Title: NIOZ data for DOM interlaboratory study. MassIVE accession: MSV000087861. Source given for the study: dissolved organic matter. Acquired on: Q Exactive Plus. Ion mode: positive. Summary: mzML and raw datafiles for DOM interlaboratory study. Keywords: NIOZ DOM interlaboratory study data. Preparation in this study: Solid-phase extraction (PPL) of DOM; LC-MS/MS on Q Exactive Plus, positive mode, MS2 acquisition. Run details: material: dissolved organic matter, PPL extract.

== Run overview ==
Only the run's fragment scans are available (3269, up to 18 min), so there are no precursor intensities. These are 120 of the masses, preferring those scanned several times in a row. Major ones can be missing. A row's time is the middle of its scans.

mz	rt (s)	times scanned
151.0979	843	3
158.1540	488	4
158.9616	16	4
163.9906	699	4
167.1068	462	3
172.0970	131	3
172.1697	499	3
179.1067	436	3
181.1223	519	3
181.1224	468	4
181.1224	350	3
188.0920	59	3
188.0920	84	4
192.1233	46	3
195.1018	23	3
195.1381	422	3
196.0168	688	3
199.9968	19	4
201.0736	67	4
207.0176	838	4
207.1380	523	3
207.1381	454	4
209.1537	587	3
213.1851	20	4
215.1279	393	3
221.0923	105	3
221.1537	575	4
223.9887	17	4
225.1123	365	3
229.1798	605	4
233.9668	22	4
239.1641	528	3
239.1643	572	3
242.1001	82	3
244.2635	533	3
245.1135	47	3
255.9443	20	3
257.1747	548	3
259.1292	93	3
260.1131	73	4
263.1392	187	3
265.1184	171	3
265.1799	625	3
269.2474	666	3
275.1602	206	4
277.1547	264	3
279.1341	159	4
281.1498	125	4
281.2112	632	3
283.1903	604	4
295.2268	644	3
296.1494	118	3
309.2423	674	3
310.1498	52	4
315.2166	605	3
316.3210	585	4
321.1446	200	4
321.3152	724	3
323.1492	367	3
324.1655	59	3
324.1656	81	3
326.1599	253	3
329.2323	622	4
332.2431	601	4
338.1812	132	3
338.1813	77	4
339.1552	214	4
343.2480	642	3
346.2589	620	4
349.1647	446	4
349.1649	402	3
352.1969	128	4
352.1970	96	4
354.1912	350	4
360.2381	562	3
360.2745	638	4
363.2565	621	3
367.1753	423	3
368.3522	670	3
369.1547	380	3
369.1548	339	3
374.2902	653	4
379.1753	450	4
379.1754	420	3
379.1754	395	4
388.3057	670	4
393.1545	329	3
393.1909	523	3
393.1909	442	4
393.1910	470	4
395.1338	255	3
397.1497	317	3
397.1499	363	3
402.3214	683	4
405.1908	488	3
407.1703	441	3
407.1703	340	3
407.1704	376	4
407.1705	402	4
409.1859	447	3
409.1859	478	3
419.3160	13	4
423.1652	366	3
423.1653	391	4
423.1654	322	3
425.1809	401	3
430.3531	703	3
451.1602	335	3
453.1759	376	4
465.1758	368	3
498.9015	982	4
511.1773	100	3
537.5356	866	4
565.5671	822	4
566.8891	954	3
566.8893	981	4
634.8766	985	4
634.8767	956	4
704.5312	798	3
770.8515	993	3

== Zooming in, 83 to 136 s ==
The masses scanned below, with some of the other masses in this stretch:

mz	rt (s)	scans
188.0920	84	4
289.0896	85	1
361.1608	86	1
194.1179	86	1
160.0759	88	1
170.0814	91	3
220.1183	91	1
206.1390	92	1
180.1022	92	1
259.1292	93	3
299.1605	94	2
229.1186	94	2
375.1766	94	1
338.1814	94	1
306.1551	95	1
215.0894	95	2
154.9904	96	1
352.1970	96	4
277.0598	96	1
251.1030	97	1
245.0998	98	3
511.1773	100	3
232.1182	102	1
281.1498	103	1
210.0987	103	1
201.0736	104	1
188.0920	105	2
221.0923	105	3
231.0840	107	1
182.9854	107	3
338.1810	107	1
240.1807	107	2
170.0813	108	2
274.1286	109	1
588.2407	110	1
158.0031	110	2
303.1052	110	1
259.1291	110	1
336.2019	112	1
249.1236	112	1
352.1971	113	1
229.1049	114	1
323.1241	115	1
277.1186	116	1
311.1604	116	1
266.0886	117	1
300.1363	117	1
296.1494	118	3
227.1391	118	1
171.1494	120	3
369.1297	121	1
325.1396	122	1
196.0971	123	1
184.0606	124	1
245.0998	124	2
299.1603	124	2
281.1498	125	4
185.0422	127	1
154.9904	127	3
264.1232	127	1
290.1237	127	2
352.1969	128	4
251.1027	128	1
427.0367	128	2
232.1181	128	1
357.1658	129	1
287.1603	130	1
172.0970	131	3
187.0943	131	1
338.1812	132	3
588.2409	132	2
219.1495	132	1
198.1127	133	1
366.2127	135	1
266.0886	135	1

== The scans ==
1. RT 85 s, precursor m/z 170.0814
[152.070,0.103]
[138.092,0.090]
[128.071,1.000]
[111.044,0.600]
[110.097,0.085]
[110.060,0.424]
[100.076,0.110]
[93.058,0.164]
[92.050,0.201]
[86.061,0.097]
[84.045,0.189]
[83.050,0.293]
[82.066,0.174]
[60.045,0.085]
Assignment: Assigned product ions: 128.071 C6H10NO2+, 111.044 C6H7O2+, 110.060 C6H8NO+. Ion formula C8H12NO3+; adduct and structure open. (p = 1.00)

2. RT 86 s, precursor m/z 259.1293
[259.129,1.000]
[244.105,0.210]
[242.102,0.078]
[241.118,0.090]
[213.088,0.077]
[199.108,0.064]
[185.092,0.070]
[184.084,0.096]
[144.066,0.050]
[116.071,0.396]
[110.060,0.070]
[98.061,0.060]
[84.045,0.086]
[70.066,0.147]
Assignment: C11H19N2O5+; most likely C11H18N2O5 as [M+H]+. No structure assigned. (p = 0.94) Class: Carboxylic acids and derivatives.

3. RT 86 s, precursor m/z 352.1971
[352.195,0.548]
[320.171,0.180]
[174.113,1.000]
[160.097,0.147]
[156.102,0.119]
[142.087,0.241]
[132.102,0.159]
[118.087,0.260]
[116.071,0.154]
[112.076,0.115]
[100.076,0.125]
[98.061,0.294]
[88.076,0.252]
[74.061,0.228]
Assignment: Losses from the precursor: CH4O to 320.171. Candidate ion formulas, none certain: C15H30NO8+ 0.61. Under C15H30NO8+: fragment formulas: 320.171 C14H26NO7+, 174.113 C8H16NO3+, 160.097 C7H14NO3+, 156.102 C8H14NO2+.

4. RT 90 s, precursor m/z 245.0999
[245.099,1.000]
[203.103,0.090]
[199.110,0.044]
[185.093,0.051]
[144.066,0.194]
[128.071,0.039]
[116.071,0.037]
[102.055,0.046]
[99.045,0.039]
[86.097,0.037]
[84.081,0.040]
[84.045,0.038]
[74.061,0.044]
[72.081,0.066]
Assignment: Low-mass fragments fit 128.071 C6H10NO2+, 102.055 C4H8NO2+, 84.081 C5H10N+, 74.061 C3H8NO+, 72.081 C4H10N+. Commonly read as 84.081 (lysine or pipecolate immonium), though other structures fit.

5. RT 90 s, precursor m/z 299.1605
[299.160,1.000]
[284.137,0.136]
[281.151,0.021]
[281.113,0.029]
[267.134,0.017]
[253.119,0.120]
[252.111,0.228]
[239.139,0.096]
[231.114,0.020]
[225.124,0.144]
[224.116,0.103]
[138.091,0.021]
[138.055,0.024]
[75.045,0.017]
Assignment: Fragment formulas: 253.119 C12H17N2O4+, 239.139 C12H19N2O3+, 225.124 C11H17N2O3+. C14H23N2O5+; most likely C14H22N2O5 as [M+H]+. No structure assigned. (p = 0.95) Class: Carboxylic acids and derivatives.

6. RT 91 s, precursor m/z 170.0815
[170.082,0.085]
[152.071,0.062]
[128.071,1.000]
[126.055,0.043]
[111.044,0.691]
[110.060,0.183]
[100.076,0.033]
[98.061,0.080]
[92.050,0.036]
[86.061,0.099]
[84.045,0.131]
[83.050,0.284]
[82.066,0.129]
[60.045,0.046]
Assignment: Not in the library, but it fragments like 2-Acetamidophenol (CC(=O)Nc1ccccc1O) offset by +18.0106 = +H2O. That gives C8H12NO3+. Most simply water added: a hydrated form, or a less dehydrated ion of the same compound, position undetermined. The formula is firmer than the structure.

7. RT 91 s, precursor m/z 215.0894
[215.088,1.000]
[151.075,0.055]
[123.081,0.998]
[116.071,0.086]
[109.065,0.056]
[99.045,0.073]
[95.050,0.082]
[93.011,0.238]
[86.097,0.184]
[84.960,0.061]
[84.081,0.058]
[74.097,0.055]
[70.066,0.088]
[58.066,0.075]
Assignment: Low-mass fragments fit 84.081 C5H10N+, 70.066 C4H8N+.

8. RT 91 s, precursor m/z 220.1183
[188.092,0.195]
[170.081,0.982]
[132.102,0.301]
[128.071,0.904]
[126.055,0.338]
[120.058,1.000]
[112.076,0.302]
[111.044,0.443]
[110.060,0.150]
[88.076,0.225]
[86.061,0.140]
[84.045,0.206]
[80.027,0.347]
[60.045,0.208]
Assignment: Peaks explained: 170.081 C8H12NO3+, 128.071 C6H10NO2+, 126.055 C6H8NO2+, 111.044 C6H7O2+. C9H18NO5+; most likely C9H17NO5 as [M+H]+. No structure assigned. (p = 0.99) Class: Organooxygen compounds.

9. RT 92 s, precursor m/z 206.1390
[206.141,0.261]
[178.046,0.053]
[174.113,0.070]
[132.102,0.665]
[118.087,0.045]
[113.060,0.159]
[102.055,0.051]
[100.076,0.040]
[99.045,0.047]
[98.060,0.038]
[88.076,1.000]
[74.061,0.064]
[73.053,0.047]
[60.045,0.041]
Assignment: Assigned product ions: 174.113 C8H16NO3+, 132.102 C6H14NO2+, 113.060 C6H9O2+, 88.076 C4H10NO+. Ion formula C9H20NO4+; adduct and structure open. (p = 0.99)

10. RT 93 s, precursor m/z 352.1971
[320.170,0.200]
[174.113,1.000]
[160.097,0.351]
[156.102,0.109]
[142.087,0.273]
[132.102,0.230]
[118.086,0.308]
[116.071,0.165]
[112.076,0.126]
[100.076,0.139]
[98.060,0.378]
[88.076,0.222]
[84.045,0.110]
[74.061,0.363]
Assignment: Peaks explained: 174.113 C8H16NO3+, 160.097 C7H14NO3+, 98.060 C5H8NO+, 74.061 C3H8NO+. C15H30NO8+; most likely C15H29NO8 as [M+H]+. No structure assigned. (p = 0.96) Class: Organooxygen compounds.

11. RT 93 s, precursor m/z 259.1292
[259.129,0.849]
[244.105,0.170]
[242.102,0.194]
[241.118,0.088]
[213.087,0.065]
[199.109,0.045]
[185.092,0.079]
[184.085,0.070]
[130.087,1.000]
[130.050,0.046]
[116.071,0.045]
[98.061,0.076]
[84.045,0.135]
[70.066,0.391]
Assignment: Peaks explained: 242.102 C11H16NO5+, 130.087 C6H12NO2+, 84.045 C4H6NO+, 70.066 C4H8N+. C11H19N2O5+; most likely C11H18N2O5 as [M+H]+. No structure assigned. (p = 0.97) Class: Carboxylic acids and derivatives.

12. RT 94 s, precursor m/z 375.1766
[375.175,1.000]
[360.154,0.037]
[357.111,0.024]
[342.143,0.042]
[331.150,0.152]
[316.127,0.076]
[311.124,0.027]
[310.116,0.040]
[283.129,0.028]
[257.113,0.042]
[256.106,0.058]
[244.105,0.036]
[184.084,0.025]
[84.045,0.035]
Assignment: Low-mass fragments fit 84.045 C4H6NO+. Commonly read as 84.045 (glutamate or glutamine fragment), though other structures fit. Candidate ion formulas, none certain: C16H27N2O8+ 0.20.

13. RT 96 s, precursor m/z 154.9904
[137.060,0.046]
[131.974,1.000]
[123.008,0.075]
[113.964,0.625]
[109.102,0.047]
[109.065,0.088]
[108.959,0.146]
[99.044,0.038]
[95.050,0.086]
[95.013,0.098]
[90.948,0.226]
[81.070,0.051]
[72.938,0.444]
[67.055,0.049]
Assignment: Likely inorganic or metal-containing ion. (p = 0.80)

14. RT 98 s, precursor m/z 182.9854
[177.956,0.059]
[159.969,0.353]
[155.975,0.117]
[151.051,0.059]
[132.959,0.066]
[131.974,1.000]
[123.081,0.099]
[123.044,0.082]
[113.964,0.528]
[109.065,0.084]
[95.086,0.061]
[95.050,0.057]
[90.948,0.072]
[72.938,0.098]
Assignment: Probably not a sample metabolite as such: iron adduct ion, FeC5H7N2O2+. (p = 0.91)

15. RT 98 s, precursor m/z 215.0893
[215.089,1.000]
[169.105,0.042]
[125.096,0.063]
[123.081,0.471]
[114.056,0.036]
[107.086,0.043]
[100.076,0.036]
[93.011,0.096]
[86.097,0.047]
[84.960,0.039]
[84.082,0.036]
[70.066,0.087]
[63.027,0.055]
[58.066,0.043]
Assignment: Low-mass fragments fit 84.082 C5H10N+, 70.066 C4H8N+. Commonly read as 70.066 (proline immonium), though other structures fit.

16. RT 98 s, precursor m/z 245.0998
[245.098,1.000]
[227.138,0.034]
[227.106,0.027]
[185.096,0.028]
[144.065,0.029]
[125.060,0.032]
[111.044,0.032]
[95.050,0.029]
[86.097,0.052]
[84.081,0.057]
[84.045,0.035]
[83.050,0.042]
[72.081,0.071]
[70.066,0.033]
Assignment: Low-mass fragments fit 86.097 C5H12N+, 84.081 C5H10N+, 84.045 C4H6NO+, 83.050 C5H7O+, 72.081 C4H10N+. Commonly read as 86.097 (leucine or isoleucine immonium), 84.081 (lysine or pipecolate immonium), 84.045 (glutamate or glutamine fragment), though other structures fit.

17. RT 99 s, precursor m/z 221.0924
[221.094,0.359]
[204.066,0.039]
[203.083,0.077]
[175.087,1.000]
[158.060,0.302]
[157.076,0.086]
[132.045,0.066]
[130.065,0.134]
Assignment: Losses from the precursor: CH2O2 to 175.087. Assigned product ions: 175.087 C10H11N2O+, 158.060 C10H8NO+, 157.076 C10H9N2+, 130.065 C9H8N+. Tentatively Oxindolylalanine, NC(CC1C(=O)Nc2ccccc21)C(=O)O (C11H12N2O3, [M+H]+). (p = 0.64). Class: Indoles and derivatives.
Ranked candidates for C11H12N2O3 [M+H]+:
64% Oxindolylalanine, NC(CC1C(=O)Nc2ccccc21)C(=O)O
4% O=C(O)C1CC2c3ccccc3NOC2N1
4% 2-(3-amino-2-oxo-3,4-dihydro-1H-quinolin-4-yl)acetic acid, NC1C(=O)Nc2ccccc2C1CC(=O)O
3% O=C(O)C1CC2(O)c3ccccc3NC2N1
25% none of these

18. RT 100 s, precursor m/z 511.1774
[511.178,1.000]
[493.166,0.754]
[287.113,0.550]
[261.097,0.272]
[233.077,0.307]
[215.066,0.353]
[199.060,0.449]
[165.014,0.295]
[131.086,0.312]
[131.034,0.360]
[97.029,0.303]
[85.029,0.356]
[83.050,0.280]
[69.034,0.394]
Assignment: Low-mass fragments fit 131.086 C10H11+, 131.034 C5H7O4+, 97.029 C5H5O2+, 85.029 C4H5O2+, 83.050 C5H7O+.

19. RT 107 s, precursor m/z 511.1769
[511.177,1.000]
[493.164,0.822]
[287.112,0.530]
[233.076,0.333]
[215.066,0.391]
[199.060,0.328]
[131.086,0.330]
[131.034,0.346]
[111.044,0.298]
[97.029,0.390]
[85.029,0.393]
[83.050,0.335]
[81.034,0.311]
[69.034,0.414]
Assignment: Low-mass fragments fit 131.034 C5H7O4+, 97.029 C5H5O2+, 85.029 C4H5O2+, 83.050 C5H7O+, 69.034 C4H5O+.

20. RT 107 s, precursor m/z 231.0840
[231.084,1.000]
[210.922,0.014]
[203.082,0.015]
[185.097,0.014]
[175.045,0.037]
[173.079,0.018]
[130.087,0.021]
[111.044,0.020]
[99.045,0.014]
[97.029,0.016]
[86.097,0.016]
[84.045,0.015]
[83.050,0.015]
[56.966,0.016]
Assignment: Low-mass fragments fit 84.045 C4H6NO+. Commonly read as 84.045 (glutamate or glutamine fragment), though other structures fit.

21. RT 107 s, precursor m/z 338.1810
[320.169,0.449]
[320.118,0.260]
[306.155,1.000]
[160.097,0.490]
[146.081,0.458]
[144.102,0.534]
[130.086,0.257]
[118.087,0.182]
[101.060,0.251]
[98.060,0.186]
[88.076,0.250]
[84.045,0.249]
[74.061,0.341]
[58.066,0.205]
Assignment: Losses from the precursor: CH4O to 306.155. C14H28NO8+; most likely C14H27NO8 as [M+H]+. No structure assigned. (p = 0.92) Class: Organooxygen compounds.

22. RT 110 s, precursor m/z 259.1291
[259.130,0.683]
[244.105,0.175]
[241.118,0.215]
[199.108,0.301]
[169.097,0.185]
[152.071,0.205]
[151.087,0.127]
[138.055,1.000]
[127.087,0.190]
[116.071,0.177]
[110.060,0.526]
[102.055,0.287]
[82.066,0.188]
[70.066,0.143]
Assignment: Losses from the precursor: H2O to 241.118, C2H4O2 to 199.108, C5H8O4 to 127.087. Assigned product ions: 199.108 C9H15N2O3+, 138.055 C7H8NO2+, 110.060 C6H8NO+, 102.055 C4H8NO2+. C11H19N2O5+; most likely C11H18N2O5 as [M+H]+. No structure assigned. (p = 0.74)

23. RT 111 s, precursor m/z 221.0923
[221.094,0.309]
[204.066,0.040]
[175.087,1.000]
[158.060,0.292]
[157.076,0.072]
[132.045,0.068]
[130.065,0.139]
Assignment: Losses from the precursor: CH2O2 to 175.087. Assigned product ions: 175.087 C10H11N2O+, 158.060 C10H8NO+, 157.076 C10H9N2+, 130.065 C9H8N+. Tentatively Oxindolylalanine, NC(CC1C(=O)Nc2ccccc21)C(=O)O (C11H12N2O3, [M+H]+). (p = 0.63).
Ranked candidates for C11H12N2O3 [M+H]+:
63% Oxindolylalanine, NC(CC1C(=O)Nc2ccccc21)C(=O)O
4% O=C(O)C1CC2c3ccccc3NOC2N1
4% 2-(3-amino-2-oxo-3,4-dihydro-1H-quinolin-4-yl)acetic acid, NC1C(=O)Nc2ccccc2C1CC(=O)O
3% O=C(O)C1CC2(O)c3ccccc3NC2N1
26% none of these

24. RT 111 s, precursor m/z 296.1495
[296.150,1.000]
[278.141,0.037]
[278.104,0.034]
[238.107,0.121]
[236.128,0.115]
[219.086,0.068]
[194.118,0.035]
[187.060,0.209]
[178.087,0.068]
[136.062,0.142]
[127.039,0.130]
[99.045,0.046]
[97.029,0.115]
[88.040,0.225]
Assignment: Losses from the precursor: C2H4O2 to 236.128. Assigned product ions: 238.107 C12H16NO4+, 236.128 C13H18NO3+, 187.060 C8H11O5+, 127.039 C6H7O3+, 97.029 C5H5O2+, 88.040 C3H6NO2+. C15H22NO5+; most likely C15H21NO5 as [M+H]+. No structure assigned. (p = 0.71)

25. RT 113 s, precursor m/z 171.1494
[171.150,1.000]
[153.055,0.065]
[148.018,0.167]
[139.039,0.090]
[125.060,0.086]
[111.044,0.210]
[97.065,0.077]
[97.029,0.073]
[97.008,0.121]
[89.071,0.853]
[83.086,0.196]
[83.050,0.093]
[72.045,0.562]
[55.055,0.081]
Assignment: Assigned ions: 97.065 C6H9O+, 89.071 C3H9N2O+, 83.086 C6H11+, 83.050 C5H7O+, 72.045 C3H6NO+, 55.055 C4H7+. C9H19N2O+; most likely C9H18N2O as [M+H]+. No structure assigned. (p = 0.86).
Ranked candidates for C9H18N2O [M+H]+:
33% 3-Cyclohexyl-1,1-dimethylurea, CN(C)C(=O)NC1CCCCC1
67% none of these

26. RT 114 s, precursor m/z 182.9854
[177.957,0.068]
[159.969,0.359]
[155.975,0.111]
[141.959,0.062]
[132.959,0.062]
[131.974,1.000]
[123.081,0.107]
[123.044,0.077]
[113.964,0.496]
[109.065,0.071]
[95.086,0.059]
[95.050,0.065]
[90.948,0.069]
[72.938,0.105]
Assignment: Probably not a sample metabolite as such: iron adduct ion, FeC5H7N2O2+. (p = 0.91)

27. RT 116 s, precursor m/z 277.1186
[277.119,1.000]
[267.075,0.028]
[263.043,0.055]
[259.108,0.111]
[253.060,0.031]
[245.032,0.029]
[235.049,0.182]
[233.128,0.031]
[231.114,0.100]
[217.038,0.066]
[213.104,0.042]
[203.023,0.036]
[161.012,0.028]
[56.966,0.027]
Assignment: Losses from the precursor: H2O to 259.108, CO2 to 233.128, CH2O2 to 231.114, CH2O2 + H2O to 213.104. Fragment formulas: 259.108 C14H15N2O3+, 231.114 C13H15N2O2+. Ion formula probably C14H17N2O4+.

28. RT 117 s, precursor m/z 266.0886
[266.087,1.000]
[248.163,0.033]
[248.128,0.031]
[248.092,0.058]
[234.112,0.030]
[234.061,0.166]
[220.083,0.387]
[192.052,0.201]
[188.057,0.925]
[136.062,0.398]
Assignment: Losses from the precursor: CH2O2 to 220.083. Low-mass fragments fit 136.062 C5H6N5+. Commonly read as 136.062 (protonated adenine), though other structures fit.

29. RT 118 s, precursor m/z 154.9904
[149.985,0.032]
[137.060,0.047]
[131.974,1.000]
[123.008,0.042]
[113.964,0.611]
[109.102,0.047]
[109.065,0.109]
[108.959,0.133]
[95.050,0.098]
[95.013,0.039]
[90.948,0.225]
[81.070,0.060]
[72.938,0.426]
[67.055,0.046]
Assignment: Likely inorganic or metal-containing ion. (p = 0.80)

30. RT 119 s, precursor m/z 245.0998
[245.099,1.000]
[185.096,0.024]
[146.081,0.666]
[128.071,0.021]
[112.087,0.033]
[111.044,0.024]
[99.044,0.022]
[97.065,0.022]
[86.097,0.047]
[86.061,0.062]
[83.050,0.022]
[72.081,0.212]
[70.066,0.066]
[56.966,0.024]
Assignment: Low-mass fragments fit 86.097 C5H12N+, 86.061 C4H8NO+, 72.081 C4H10N+.

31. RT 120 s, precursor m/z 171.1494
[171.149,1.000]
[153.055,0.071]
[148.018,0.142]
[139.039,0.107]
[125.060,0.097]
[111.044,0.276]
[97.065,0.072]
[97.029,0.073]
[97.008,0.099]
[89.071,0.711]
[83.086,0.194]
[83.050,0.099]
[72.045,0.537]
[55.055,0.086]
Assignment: Fragment formulas: 89.071 C3H9N2O+, 83.086 C6H11+, 72.045 C3H6NO+. C9H19N2O+; most likely C9H18N2O as [M+H]+. No structure assigned. (p = 0.88)

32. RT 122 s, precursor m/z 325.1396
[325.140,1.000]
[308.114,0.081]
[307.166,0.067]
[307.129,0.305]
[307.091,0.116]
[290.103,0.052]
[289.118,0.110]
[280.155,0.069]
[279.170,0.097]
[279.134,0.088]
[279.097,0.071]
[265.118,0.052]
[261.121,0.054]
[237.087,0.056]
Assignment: Losses from the precursor: NH3 to 308.114, H2O + NH3 to 290.103, CH2O2 to 279.134. Assigned product ions: 308.114 C15H18NO6+, 279.134 C14H19N2O4+. C15H21N2O6+; most likely C15H20N2O6 as [M+H]+. No structure assigned. (p = 0.82)

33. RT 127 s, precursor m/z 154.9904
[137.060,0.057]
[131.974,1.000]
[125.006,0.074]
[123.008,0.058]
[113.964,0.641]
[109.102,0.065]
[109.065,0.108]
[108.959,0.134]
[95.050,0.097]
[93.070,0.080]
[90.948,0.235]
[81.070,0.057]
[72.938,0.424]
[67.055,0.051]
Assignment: Likely inorganic or metal-containing ion. (p = 0.80)

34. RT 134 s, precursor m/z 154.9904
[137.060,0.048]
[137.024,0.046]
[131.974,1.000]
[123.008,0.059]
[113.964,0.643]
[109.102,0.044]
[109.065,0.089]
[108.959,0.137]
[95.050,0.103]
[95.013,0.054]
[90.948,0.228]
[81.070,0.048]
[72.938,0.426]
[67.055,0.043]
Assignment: Likely inorganic or metal-containing ion. (p = 0.80)

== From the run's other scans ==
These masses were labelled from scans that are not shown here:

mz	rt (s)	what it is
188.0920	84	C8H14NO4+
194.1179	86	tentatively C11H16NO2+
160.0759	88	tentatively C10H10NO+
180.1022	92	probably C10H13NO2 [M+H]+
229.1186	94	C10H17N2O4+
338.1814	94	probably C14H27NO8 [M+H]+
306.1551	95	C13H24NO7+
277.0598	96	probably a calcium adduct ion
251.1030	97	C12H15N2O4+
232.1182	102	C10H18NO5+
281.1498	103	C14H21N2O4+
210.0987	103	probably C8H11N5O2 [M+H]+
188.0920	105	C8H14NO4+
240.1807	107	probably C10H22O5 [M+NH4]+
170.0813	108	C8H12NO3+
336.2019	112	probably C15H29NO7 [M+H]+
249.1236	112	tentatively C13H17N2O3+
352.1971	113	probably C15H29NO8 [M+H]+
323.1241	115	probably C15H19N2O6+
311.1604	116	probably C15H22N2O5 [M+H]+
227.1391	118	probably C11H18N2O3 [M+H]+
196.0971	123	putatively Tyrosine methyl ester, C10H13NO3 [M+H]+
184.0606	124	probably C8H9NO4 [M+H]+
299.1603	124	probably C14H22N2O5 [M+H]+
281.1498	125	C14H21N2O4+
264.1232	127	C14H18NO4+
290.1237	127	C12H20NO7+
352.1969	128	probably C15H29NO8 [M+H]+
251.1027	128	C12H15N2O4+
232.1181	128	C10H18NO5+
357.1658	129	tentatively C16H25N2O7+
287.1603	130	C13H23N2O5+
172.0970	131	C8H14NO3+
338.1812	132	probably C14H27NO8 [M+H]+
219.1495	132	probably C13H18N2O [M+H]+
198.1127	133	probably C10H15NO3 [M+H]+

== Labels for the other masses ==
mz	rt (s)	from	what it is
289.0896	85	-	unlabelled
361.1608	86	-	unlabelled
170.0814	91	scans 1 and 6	C8H12NO3+
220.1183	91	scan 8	probably C9H17NO5 [M+H]+
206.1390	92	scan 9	C9H20NO4+
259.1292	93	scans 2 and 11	probably C11H18N2O5 [M+H]+
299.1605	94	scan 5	probably C14H22N2O5 [M+H]+
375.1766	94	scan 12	unlabelled
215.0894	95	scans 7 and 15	unlabelled
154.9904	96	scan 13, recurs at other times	probably an inorganic or metal-containing ion (perhaps background, or a peak's tail)
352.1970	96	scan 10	probably C15H29NO8 [M+H]+
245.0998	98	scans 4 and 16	unlabelled
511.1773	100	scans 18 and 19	unlabelled
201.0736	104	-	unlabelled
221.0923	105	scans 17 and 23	tentatively Oxindolylalanine, C11H12N2O3 [M+H]+
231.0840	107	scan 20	unlabelled
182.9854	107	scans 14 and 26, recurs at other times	probably an iron adduct ion (perhaps background, or a peak's tail)
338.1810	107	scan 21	probably C14H27NO8 [M+H]+
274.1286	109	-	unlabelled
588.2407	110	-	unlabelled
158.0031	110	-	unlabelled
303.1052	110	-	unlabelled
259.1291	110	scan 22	probably C11H18N2O5 [M+H]+
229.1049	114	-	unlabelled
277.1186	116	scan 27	tentatively C14H17N2O4+
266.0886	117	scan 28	unlabelled
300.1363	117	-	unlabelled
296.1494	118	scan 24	probably C15H21NO5 [M+H]+
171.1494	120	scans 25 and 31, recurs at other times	probably C9H18N2O [M+H]+ (perhaps background, or a peak's tail)
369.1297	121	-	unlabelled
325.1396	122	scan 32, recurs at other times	probably C15H20N2O6 [M+H]+ (perhaps background, or a peak's tail)
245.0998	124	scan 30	unlabelled
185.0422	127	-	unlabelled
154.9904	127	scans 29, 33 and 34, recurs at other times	probably an inorganic or metal-containing ion (perhaps background, or a peak's tail)
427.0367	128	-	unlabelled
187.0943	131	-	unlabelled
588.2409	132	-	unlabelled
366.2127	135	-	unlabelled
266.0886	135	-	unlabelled